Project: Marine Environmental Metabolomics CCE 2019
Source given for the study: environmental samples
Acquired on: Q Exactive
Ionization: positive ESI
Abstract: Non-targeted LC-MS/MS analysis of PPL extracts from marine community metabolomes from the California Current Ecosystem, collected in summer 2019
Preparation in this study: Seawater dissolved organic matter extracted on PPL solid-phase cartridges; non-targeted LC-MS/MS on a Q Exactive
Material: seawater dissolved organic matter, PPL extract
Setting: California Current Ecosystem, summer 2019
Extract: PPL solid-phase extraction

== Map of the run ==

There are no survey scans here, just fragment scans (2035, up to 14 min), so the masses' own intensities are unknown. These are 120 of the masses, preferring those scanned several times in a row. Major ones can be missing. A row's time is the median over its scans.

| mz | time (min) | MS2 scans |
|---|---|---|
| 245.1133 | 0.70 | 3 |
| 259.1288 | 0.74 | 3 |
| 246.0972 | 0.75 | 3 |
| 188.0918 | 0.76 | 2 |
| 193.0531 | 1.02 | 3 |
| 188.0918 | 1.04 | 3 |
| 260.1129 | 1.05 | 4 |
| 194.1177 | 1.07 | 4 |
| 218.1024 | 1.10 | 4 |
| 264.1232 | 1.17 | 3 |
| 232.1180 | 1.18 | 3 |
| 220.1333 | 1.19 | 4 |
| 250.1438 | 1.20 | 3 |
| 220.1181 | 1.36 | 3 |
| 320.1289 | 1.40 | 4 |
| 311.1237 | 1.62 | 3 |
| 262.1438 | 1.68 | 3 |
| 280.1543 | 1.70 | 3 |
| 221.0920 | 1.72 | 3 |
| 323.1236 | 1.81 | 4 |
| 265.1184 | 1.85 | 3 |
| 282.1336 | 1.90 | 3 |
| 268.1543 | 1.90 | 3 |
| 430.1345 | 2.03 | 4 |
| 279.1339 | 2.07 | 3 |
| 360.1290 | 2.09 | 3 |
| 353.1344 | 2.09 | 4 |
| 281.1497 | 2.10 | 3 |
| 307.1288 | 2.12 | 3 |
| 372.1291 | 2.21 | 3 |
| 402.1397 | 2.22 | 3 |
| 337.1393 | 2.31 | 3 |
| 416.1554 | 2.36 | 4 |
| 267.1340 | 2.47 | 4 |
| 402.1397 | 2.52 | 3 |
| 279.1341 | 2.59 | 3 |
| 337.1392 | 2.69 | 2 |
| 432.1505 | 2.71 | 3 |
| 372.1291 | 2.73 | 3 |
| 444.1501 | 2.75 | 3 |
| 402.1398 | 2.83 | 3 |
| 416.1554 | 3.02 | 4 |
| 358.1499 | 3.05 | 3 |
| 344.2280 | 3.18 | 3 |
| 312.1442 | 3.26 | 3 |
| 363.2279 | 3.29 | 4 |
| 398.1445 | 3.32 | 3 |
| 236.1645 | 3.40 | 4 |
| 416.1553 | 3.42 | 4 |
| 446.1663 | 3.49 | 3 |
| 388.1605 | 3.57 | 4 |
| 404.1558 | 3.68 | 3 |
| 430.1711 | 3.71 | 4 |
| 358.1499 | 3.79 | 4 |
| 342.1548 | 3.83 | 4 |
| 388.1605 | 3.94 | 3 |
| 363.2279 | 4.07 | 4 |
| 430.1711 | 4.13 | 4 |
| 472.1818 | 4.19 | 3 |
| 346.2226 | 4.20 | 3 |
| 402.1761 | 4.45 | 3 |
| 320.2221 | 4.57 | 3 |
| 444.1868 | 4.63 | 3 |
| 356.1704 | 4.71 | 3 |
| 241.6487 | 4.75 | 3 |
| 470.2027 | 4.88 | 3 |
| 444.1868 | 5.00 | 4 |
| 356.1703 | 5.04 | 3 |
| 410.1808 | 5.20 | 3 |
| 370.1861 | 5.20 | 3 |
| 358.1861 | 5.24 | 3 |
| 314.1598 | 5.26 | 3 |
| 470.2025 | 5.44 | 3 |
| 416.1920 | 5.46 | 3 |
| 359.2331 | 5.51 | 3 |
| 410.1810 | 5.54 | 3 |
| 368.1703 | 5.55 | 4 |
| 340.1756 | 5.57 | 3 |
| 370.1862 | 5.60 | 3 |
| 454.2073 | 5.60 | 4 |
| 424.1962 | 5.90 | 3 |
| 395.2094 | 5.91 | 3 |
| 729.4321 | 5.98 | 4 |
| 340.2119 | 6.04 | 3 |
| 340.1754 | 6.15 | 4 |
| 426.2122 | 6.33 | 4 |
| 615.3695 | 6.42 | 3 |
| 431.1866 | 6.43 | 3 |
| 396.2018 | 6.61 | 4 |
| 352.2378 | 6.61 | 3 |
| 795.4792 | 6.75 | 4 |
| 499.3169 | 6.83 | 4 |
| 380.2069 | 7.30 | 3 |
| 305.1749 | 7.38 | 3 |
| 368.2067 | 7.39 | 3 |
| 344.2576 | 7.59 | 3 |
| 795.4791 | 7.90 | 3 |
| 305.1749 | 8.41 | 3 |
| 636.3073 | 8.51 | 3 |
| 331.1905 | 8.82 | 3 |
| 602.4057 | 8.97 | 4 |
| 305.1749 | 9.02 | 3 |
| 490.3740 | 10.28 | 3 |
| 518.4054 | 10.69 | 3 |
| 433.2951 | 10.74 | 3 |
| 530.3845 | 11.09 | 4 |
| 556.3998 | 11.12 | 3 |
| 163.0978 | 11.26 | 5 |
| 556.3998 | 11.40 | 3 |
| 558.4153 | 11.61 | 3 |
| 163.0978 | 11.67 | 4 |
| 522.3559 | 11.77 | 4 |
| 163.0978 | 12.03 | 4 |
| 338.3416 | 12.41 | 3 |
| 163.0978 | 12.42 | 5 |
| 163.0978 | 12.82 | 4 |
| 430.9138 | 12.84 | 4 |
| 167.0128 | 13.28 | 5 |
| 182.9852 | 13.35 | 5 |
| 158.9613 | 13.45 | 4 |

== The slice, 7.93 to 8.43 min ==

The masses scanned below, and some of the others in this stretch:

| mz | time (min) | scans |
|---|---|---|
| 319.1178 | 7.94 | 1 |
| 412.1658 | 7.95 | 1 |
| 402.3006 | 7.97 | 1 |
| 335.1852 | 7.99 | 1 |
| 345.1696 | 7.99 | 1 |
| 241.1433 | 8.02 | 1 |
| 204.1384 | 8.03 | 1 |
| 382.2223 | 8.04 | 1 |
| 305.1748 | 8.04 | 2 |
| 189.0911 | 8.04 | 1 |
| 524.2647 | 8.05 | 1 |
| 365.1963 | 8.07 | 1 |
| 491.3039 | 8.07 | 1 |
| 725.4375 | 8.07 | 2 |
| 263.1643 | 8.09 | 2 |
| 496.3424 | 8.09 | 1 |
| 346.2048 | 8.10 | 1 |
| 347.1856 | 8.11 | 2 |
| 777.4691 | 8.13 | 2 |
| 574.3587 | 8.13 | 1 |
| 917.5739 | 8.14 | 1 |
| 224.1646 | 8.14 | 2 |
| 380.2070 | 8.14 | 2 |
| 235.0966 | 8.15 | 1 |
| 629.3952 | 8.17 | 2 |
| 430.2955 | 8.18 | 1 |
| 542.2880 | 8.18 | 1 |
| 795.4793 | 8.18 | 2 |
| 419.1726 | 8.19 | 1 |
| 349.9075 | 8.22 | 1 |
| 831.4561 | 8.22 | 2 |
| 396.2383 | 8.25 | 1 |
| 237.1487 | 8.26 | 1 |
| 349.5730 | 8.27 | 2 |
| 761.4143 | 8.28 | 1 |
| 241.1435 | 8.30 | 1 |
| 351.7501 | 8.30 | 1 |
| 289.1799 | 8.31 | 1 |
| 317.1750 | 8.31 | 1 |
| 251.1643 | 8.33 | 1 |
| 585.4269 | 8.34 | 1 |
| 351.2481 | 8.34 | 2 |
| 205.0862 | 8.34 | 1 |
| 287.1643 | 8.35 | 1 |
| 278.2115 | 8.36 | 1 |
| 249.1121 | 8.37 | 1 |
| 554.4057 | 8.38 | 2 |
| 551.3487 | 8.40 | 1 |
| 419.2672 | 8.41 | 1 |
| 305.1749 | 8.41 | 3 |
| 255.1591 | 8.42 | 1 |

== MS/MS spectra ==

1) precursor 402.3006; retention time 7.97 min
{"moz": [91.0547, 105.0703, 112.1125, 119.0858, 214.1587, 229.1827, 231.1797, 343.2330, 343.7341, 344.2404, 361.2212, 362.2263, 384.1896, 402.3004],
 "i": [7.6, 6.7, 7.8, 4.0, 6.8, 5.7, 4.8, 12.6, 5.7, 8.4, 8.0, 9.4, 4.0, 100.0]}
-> By mass alone: 119.0858 C9H11+, 112.1125 C7H14N+, 105.0703 C8H9+, 91.0547 C7H7+. No formula scored well. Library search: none.

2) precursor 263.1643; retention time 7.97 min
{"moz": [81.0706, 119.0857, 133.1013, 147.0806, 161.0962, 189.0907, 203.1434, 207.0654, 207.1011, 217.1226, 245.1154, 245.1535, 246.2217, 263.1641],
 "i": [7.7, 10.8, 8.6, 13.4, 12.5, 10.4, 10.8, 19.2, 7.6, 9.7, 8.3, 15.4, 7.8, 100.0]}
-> The ion is C16H23O3+.
Peak assignments: m/z 81.0706 C6H9+ | m/z 119.0857 C9H11+ | m/z 133.1013 C10H13+ | m/z 147.0806 C10H11O+ | m/z 161.0962 C11H13O+ | m/z 189.0907 C12H13O2+ (C4H10O lost) | m/z 203.1434 C14H19O+ (C2H4O2 lost) | m/z 217.1226 C14H17O2+ (C2H6O lost) | m/z 245.1535 C16H21O2+ (H2O lost) | m/z 263.1641 C16H23O3+ (precursor)

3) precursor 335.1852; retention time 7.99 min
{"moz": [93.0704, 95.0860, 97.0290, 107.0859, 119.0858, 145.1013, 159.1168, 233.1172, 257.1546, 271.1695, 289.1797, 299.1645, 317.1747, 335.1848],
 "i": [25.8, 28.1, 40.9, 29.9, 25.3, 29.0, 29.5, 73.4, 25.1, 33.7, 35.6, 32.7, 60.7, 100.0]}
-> The ion is C19H27O5+.
Peak assignments: m/z 93.0704 C7H9+ | m/z 95.0860 C7H11+ | m/z 97.0290 C5H5O2+ | m/z 107.0859 C8H11+ | m/z 119.0858 C9H11+ | m/z 159.1168 C12H15+ | m/z 233.1172 C14H17O3+ | m/z 257.1546 C17H21O2+ (C2H6O3 lost) | m/z 271.1695 C18H23O2+ (CH2O2 + H2O lost) | m/z 299.1645 C19H23O3+ (2 H2O lost) | m/z 335.1848 C19H27O5+ (precursor)

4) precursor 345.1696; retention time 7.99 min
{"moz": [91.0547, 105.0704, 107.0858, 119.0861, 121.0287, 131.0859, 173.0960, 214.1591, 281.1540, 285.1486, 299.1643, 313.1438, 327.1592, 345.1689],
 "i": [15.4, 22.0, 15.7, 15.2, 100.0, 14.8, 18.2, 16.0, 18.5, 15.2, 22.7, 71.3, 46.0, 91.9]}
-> The ion is C20H25O5+.
Peak assignments: m/z 91.0547 C7H7+ | m/z 105.0704 C8H9+ | m/z 107.0858 C8H11+ | m/z 119.0861 C9H11+ | m/z 121.0287 C7H5O2+ | m/z 131.0859 C10H11+ | m/z 173.0960 C12H13O+ | m/z 281.1540 C19H21O2+ (CH2O2 + H2O lost) | m/z 285.1486 C18H21O3+ (C2H4O2 lost) | m/z 299.1643 C19H23O3+ (CH2O2 lost) | m/z 313.1438 C19H21O4+ (CH4O lost) | m/z 327.1592 C20H23O4+ (H2O lost) | m/z 345.1689 C20H25O5+ (precursor)

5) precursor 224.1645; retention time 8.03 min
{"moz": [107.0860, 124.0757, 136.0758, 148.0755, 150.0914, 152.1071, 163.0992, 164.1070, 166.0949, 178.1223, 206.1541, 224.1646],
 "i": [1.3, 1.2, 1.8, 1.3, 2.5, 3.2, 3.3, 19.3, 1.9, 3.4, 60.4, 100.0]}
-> Likely formula C13H21NO2 ([M+H]+, ion C13H22NO2+).
Peak assignments: m/z 150.0914 C9H12NO+ (C4H10O lost) | m/z 152.1071 C9H14NO+ (C4H8O lost) | m/z 164.1070 C10H14NO+ (C3H8O lost) | m/z 178.1223 C11H16NO+ (C2H6O lost) | m/z 206.1541 C13H20NO+ (H2O lost) | m/z 224.1646 C13H22NO2+ (precursor)

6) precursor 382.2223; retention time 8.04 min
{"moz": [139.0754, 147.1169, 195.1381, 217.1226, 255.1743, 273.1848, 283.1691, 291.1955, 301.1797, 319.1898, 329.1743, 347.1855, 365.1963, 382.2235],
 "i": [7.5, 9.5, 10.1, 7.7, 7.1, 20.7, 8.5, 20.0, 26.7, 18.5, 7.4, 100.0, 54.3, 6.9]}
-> Likely formula C20H28O6 ([M+NH4]+, ion C20H32NO6+).
Peak assignments: m/z 139.0754 C8H11O2+ | m/z 147.1169 C11H15+ | m/z 195.1381 C12H19O2+ | m/z 217.1226 C14H17O2+ | m/z 255.1743 C18H23O+ | m/z 347.1855 C20H27O5+ (H2O + NH3 lost) | m/z 365.1963 C20H29O6+ (NH3 lost) | m/z 382.2235 C20H32NO6+ (precursor)

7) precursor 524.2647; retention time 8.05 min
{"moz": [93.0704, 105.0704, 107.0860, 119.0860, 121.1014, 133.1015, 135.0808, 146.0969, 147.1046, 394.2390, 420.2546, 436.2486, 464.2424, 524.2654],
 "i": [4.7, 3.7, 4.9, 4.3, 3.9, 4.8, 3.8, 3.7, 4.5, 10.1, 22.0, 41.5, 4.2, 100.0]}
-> Tentative formulas, best first: C30H38NO7+, score 0.84. If right, neutral C30H37NO7, [M+H]+. Assuming C30H38NO7+: assigned product ions: 436.2486 C27H34NO4+, 420.2546 C27H34NO3+, 394.2390 C25H32NO3+, 146.0969 C10H12N+, 135.0808 C9H11O+, 133.1015 C10H13+, 121.1014 C9H13+, 119.0860 C9H11+, 107.0860 C8H11+, 105.0704 C8H9+, 93.0704 C7H9+. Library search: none.

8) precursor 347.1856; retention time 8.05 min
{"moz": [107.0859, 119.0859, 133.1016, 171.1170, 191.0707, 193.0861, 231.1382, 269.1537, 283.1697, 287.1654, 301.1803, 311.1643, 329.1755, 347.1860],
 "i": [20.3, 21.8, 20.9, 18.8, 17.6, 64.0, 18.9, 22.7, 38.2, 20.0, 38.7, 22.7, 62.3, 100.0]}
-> The ion is C20H27O5+.
Peak assignments: m/z 107.0859 C8H11+ | m/z 119.0859 C9H11+ | m/z 133.1016 C10H13+ | m/z 171.1170 C13H15+ | m/z 191.0707 C11H11O3+ | m/z 193.0861 C11H13O3+ | m/z 231.1382 C15H19O2+ | m/z 269.1537 C18H21O2+ (C2H6O3 lost) | m/z 283.1697 C19H23O2+ (CH2O2 + H2O lost) | m/z 287.1654 C18H23O3+ (C2H4O2 lost) | m/z 301.1803 C19H25O3+ (CH2O2 lost) | m/z 329.1755 C20H25O4+ (H2O lost) | m/z 347.1860 C20H27O5+ (precursor)

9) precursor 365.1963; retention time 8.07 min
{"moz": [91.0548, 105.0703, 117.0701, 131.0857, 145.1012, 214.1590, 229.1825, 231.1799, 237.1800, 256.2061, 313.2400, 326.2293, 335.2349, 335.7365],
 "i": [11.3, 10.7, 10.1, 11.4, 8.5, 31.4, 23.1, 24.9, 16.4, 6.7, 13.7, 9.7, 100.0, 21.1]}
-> Comes out with scan 6, and together they fit one molecule, C20H28O6, as [M+NH4]+ there and [M+H]+ here. So this ion is probably C20H29O6+.

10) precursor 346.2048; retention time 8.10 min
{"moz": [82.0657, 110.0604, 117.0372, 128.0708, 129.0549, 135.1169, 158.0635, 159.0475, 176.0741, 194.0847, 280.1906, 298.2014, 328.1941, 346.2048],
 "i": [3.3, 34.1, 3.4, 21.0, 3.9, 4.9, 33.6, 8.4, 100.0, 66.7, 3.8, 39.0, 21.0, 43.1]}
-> Ion formula probably C17H32NO4S+.
Peak assignments: m/z 110.0604 C6H8NO+ | m/z 128.0708 C6H10NO2+ | m/z 135.1169 C10H15+ | m/z 158.0635 C7H12NOS+ | m/z 159.0475 C7H11O2S+ | m/z 176.0741 C7H14NO2S+ | m/z 194.0847 C7H16NO3S+ | m/z 298.2014 C16H28NO4+ (CH4S lost) | m/z 346.2048 C17H32NO4S+ (precursor)

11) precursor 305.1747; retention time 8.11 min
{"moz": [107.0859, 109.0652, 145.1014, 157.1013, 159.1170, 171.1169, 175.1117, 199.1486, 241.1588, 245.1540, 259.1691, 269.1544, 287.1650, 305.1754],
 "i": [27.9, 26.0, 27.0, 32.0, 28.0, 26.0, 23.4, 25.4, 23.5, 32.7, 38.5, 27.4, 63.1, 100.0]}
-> The ion is C18H25O4+.
Peak assignments: m/z 107.0859 C8H11+ | m/z 109.0652 C7H9O+ | m/z 157.1013 C12H13+ | m/z 159.1170 C12H15+ | m/z 171.1169 C13H15+ | m/z 175.1117 C12H15O+ | m/z 199.1486 C15H19+ | m/z 241.1588 C17H21O+ (CH2O2 + H2O lost) | m/z 245.1540 C16H21O2+ (C2H4O2 lost) | m/z 269.1544 C18H21O2+ (2 H2O lost) | m/z 287.1650 C18H23O3+ (H2O lost) | m/z 305.1754 C18H25O4+ (precursor)

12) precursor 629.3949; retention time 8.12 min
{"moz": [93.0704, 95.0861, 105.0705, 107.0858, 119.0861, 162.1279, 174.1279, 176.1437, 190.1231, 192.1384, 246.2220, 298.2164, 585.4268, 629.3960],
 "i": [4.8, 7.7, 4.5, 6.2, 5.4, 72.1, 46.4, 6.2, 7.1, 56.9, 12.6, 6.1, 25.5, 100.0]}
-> By mass alone: 174.1279 C12H16N+, 162.1279 C11H16N+, 119.0861 C9H11+, 107.0858 C8H11+, 105.0705 C8H9+, 95.0861 C7H11+, 93.0704 C7H9+. Tentative formulas, best first: C39H53N2O5+, score 0.35. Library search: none.

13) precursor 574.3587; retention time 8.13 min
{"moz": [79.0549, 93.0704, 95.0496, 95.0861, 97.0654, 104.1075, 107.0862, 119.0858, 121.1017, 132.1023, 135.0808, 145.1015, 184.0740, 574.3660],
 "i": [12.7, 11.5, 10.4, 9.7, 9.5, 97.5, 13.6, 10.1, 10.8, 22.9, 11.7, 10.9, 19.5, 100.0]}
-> Tentative formulas, best first: C29H52NO10+, score 0.83. Assuming C29H52NO10+: fragments: 135.0808 C9H11O+, 121.1017 C9H13+, 119.0858 C9H11+, 107.0862 C8H11+, 97.0654 C6H9O+, 95.0861 C7H11+, 95.0496 C6H7O+, 93.0704 C7H9+, 79.0549 C6H7+. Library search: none.

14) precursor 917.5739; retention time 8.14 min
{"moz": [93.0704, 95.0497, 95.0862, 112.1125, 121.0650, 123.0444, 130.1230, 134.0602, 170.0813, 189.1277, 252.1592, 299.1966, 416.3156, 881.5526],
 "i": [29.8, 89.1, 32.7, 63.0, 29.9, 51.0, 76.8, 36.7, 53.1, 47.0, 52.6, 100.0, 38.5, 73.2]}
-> By mass alone: 170.0813 C8H12NO3+, 134.0602 C8H8NO+, 130.1230 C7H16NO+, 123.0444 C7H7O2+, 121.0650 C8H9O+, 112.1125 C7H14N+, 95.0862 C7H11+, 95.0497 C6H7O+, 93.0704 C7H9+. No formula scored well. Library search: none.

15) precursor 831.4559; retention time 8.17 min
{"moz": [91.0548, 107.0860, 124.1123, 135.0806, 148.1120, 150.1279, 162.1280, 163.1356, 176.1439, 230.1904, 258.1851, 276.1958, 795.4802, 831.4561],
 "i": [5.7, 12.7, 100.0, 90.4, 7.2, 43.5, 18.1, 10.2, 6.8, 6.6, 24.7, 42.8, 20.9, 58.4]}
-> By mass alone: 162.1280 C11H16N+, 150.1279 C10H16N+, 135.0806 C9H11O+, 124.1123 C8H14N+, 107.0860 C8H11+, 91.0548 C7H7+. No formula scored well. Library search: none.

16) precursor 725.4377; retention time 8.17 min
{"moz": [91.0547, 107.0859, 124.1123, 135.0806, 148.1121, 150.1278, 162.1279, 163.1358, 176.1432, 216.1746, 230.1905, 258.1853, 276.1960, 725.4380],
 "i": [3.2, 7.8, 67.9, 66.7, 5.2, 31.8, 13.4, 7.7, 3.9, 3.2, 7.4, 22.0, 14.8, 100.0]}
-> By mass alone: 162.1279 C11H16N+, 150.1278 C10H16N+, 135.0806 C9H11O+, 124.1123 C8H14N+, 107.0859 C8H11+. No formula scored well. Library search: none.

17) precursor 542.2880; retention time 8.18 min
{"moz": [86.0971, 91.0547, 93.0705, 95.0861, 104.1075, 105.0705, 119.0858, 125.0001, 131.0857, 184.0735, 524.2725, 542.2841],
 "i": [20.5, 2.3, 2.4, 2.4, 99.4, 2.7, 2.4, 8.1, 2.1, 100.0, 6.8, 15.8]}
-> By mass alone: 104.1075 C5H14NO+, 86.0971 C5H12N+. Tentative formulas, best first: C27H45NO8P+, score 0.35. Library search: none.

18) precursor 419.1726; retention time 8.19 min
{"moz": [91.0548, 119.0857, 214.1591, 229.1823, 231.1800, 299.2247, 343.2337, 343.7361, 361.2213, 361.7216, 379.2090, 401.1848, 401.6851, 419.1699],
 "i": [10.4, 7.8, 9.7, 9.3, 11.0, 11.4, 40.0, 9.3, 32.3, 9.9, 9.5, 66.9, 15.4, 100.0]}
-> By mass alone: 119.0857 C9H11+, 91.0548 C7H7+. No formula scored well. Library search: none.

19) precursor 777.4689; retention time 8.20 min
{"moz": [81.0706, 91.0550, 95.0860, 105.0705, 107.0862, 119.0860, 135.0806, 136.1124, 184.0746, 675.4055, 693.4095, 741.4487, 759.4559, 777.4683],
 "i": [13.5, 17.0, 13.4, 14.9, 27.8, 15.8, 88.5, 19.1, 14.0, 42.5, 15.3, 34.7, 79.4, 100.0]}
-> Precursor loses 2 H2O to 741.4487. By mass alone: 136.1124 C9H14N+, 135.0806 C9H11O+, 119.0860 C9H11+, 107.0862 C8H11+, 105.0705 C8H9+, 95.0860 C7H11+, 91.0550 C7H7+, 81.0706 C6H9+. No formula scored well. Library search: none.

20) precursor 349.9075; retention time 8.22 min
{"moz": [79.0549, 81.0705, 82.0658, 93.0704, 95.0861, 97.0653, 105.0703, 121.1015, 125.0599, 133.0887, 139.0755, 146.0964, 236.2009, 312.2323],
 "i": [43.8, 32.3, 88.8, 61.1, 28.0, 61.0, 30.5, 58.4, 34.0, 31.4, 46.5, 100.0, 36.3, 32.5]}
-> By mass alone: 125.0599 C7H9O2+, 121.1015 C9H13+, 105.0703 C8H9+, 97.0653 C6H9O+, 95.0861 C7H11+, 93.0704 C7H9+, 82.0658 C5H8N+, 81.0705 C6H9+, 79.0549 C6H7+. No formula scored well. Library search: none.

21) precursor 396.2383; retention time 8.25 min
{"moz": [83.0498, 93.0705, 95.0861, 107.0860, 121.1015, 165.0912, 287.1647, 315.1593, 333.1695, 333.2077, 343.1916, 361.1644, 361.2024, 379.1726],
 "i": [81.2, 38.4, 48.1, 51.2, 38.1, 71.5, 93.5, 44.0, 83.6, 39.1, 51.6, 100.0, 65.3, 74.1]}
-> Likely formula C21H30O6 ([M+NH4]+, ion C21H34NO6+).
Peak assignments: m/z 83.0498 C5H7O+ | m/z 93.0705 C7H9+ | m/z 95.0861 C7H11+ | m/z 107.0860 C8H11+ | m/z 121.1015 C9H13+ | m/z 165.0912 C10H13O2+ | m/z 287.1647 C18H23O3+ | m/z 315.1593 C19H23O4+ | m/z 333.2077 C20H29O4+ (CH5NO2 lost) | m/z 343.1916 C21H27O4+ (2 H2O + NH3 lost) | m/z 361.2024 C21H29O5+ (H2O + NH3 lost)

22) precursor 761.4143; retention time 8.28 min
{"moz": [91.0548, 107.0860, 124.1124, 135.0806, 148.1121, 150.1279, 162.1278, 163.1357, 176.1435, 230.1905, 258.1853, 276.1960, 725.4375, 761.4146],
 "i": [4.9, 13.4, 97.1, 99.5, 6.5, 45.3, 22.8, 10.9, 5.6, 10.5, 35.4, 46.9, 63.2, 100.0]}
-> By mass alone: 162.1278 C11H16N+, 150.1279 C10H16N+, 135.0806 C9H11O+, 124.1124 C8H14N+, 107.0860 C8H11+. No formula scored well. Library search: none.

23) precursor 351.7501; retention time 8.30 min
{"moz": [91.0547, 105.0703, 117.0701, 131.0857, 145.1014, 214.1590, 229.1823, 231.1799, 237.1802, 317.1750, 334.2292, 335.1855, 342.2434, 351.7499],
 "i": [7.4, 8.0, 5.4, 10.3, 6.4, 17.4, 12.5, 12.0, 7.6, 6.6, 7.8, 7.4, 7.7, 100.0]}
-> By mass alone: 131.0857 C10H11+, 117.0701 C9H9+, 105.0703 C8H9+, 91.0547 C7H7+. No formula scored well. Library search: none.

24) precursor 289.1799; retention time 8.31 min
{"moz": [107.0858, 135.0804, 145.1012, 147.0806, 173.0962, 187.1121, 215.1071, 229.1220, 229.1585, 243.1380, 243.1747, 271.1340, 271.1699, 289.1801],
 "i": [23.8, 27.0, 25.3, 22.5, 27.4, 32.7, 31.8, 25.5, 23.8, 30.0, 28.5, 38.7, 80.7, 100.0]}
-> The ion is C18H25O3+.
Peak assignments: m/z 107.0858 C8H11+ | m/z 135.0804 C9H11O+ | m/z 147.0806 C10H11O+ | m/z 173.0962 C12H13O+ | m/z 187.1121 C13H15O+ | m/z 215.1071 C14H15O2+ (C4H10O lost) | m/z 229.1585 C16H21O+ (C2H4O2 lost) | m/z 243.1380 C16H19O2+ (C2H6O lost) | m/z 243.1747 C17H23O+ (CH2O2 lost) | m/z 271.1699 C18H23O2+ (H2O lost) | m/z 289.1801 C18H25O3+ (precursor)

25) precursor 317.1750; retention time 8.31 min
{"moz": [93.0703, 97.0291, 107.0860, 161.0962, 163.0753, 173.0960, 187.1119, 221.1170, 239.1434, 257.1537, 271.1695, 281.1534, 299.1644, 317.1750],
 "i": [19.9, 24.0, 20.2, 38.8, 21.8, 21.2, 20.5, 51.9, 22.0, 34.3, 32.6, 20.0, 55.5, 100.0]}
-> Likely formula C19H24O4 ([M+H]+, ion C19H25O4+).
Peak assignments: m/z 93.0703 C7H9+ | m/z 97.0291 C5H5O2+ | m/z 107.0860 C8H11+ | m/z 161.0962 C11H13O+ | m/z 163.0753 C10H11O2+ | m/z 173.0960 C12H13O+ | m/z 187.1119 C13H15O+ | m/z 221.1170 C13H17O3+ (C6H8O lost) | m/z 239.1434 C17H19O+ (C2H6O3 lost) | m/z 257.1537 C17H21O2+ (C2H4O2 lost) | m/z 271.1695 C18H23O2+ (CH2O2 lost) | m/z 299.1644 C19H23O3+ (H2O lost) | m/z 317.1750 C19H25O4+ (precursor)

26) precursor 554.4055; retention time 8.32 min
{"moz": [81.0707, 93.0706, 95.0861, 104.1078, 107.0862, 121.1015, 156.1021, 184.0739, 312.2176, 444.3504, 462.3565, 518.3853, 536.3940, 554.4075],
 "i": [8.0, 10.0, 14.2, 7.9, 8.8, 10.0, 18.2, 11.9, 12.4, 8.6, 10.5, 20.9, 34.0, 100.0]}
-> Precursor loses 2 H2O to 518.3853. By mass alone: 156.1021 C8H14NO2+, 121.1015 C9H13+, 107.0862 C8H11+, 104.1078 C5H14NO+, 95.0861 C7H11+, 93.0706 C7H9+. No formula scored well. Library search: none.

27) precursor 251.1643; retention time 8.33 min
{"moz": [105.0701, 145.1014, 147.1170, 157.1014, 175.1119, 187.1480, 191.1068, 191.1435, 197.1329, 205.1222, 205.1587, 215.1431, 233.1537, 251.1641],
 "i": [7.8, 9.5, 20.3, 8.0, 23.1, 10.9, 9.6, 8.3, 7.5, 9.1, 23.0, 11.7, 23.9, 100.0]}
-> Likely formula C15H22O3 ([M+H]+, ion C15H23O3+).
Peak assignments: m/z 105.0701 C8H9+ | m/z 147.1170 C11H15+ | m/z 157.1014 C12H13+ | m/z 175.1119 C12H15O+ (C3H8O2 lost) | m/z 187.1480 C14H19+ (CH2O2 + H2O lost) | m/z 191.1068 C12H15O2+ (C3H8O lost) | m/z 191.1435 C13H19O+ (C2H4O2 lost) | m/z 197.1329 C15H17+ (3 H2O lost) | m/z 205.1222 C13H17O2+ (C2H6O lost) | m/z 205.1587 C14H21O+ (CH2O2 lost) | m/z 215.1431 C15H19O+ (2 H2O lost) | m/z 233.1537 C15H21O2+ (H2O lost) | m/z 251.1641 C15H23O3+ (precursor)

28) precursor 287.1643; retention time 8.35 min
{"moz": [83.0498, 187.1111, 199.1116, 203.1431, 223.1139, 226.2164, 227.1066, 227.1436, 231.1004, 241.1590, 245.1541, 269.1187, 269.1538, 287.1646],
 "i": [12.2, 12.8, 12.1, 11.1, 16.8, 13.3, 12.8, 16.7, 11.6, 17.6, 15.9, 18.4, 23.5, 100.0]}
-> The ion is C18H23O3+.
Peak assignments: m/z 83.0498 C5H7O+ | m/z 199.1116 C14H15O+ (C4H8O2 lost) | m/z 203.1431 C14H19O+ (C4H4O2 lost) | m/z 227.1066 C15H15O2+ (C3H8O lost) | m/z 227.1436 C16H19O+ (C2H4O2 lost) | m/z 241.1590 C17H21O+ (CH2O2 lost) | m/z 245.1541 C16H21O2+ (C2H2O lost) | m/z 269.1538 C18H21O2+ (H2O lost) | m/z 287.1646 C18H23O3+ (precursor)

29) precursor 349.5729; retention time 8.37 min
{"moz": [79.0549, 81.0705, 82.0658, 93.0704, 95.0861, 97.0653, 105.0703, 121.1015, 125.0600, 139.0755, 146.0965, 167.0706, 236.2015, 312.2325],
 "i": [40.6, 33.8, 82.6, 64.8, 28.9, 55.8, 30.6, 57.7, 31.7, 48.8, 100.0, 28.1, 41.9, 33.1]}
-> By mass alone: 146.0965 C10H12N+, 125.0600 C7H9O2+, 121.1015 C9H13+, 105.0703 C8H9+, 97.0653 C6H9O+, 95.0861 C7H11+, 93.0704 C7H9+, 82.0658 C5H8N+, 81.0705 C6H9+, 79.0549 C6H7+. No formula scored well. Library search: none.

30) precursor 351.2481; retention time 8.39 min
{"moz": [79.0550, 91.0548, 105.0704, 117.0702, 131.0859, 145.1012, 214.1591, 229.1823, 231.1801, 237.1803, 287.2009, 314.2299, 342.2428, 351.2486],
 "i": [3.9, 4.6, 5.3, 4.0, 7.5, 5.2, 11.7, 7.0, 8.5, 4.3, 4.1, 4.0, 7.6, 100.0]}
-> By mass alone: 131.0859 C10H11+, 117.0702 C9H9+, 105.0704 C8H9+, 91.0548 C7H7+, 79.0550 C6H7+. No formula scored well. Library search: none.

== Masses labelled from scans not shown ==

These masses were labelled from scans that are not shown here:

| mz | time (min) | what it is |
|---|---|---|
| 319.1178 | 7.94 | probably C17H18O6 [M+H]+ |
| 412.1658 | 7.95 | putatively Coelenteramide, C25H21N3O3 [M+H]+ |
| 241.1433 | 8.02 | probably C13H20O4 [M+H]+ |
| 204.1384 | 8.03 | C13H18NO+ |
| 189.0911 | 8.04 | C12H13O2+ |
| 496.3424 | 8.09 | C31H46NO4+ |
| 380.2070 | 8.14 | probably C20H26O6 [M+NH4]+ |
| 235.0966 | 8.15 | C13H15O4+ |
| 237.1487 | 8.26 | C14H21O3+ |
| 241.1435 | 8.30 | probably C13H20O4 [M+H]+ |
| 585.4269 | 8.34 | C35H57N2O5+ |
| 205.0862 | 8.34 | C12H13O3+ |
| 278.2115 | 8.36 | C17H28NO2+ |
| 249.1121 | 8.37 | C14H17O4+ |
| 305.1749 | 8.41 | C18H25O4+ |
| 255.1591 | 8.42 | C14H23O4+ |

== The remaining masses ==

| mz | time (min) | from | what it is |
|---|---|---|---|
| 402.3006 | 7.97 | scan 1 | unassigned |
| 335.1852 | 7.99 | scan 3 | C19H27O5+ |
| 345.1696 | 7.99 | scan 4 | C20H25O5+ |
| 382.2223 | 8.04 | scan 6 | probably C20H28O6 [M+NH4]+ |
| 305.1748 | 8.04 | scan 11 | C18H25O4+ |
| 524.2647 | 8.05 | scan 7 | unassigned |
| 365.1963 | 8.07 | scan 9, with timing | probably [M+H]+ of the molecule that gives 382.2223 (C20H28O6) |
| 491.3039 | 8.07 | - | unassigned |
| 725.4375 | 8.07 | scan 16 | unassigned |
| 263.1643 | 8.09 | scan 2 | C16H23O3+ |
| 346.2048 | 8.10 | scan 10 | tentatively C17H32NO4S+ |
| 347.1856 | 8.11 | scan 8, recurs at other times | C20H27O5+ (perhaps background, or a peak's tail) |
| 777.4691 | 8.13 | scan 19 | unassigned |
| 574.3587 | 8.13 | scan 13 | unassigned |
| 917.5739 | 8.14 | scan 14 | unassigned |
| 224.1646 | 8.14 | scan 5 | probably C13H21NO2 [M+H]+ |
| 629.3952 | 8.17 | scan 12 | unassigned |
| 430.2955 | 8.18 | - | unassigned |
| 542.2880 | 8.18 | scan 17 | unassigned |
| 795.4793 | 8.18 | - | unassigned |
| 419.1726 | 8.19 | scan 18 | unassigned |
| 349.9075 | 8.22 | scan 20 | unassigned |
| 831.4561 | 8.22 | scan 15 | unassigned |
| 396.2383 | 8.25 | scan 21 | probably C21H30O6 [M+NH4]+ |
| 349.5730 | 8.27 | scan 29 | unassigned |
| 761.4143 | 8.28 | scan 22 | unassigned |
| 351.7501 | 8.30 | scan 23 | unassigned |
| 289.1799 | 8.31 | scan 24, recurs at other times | C18H25O3+ (perhaps background, or a peak's tail) |
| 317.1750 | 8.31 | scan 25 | probably C19H24O4 [M+H]+ |
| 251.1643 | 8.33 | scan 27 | probably C15H22O3 [M+H]+ |
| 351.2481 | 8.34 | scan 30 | unassigned |
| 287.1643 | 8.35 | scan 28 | C18H23O3+ |
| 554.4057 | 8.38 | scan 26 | unassigned |
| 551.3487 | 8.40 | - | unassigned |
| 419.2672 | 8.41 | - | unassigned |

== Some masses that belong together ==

- At 8.04 min, 2 masses probably come from one molecule, C20H28O6: 382.2223 [M+NH4]+ and 365.1963 [M+H]+.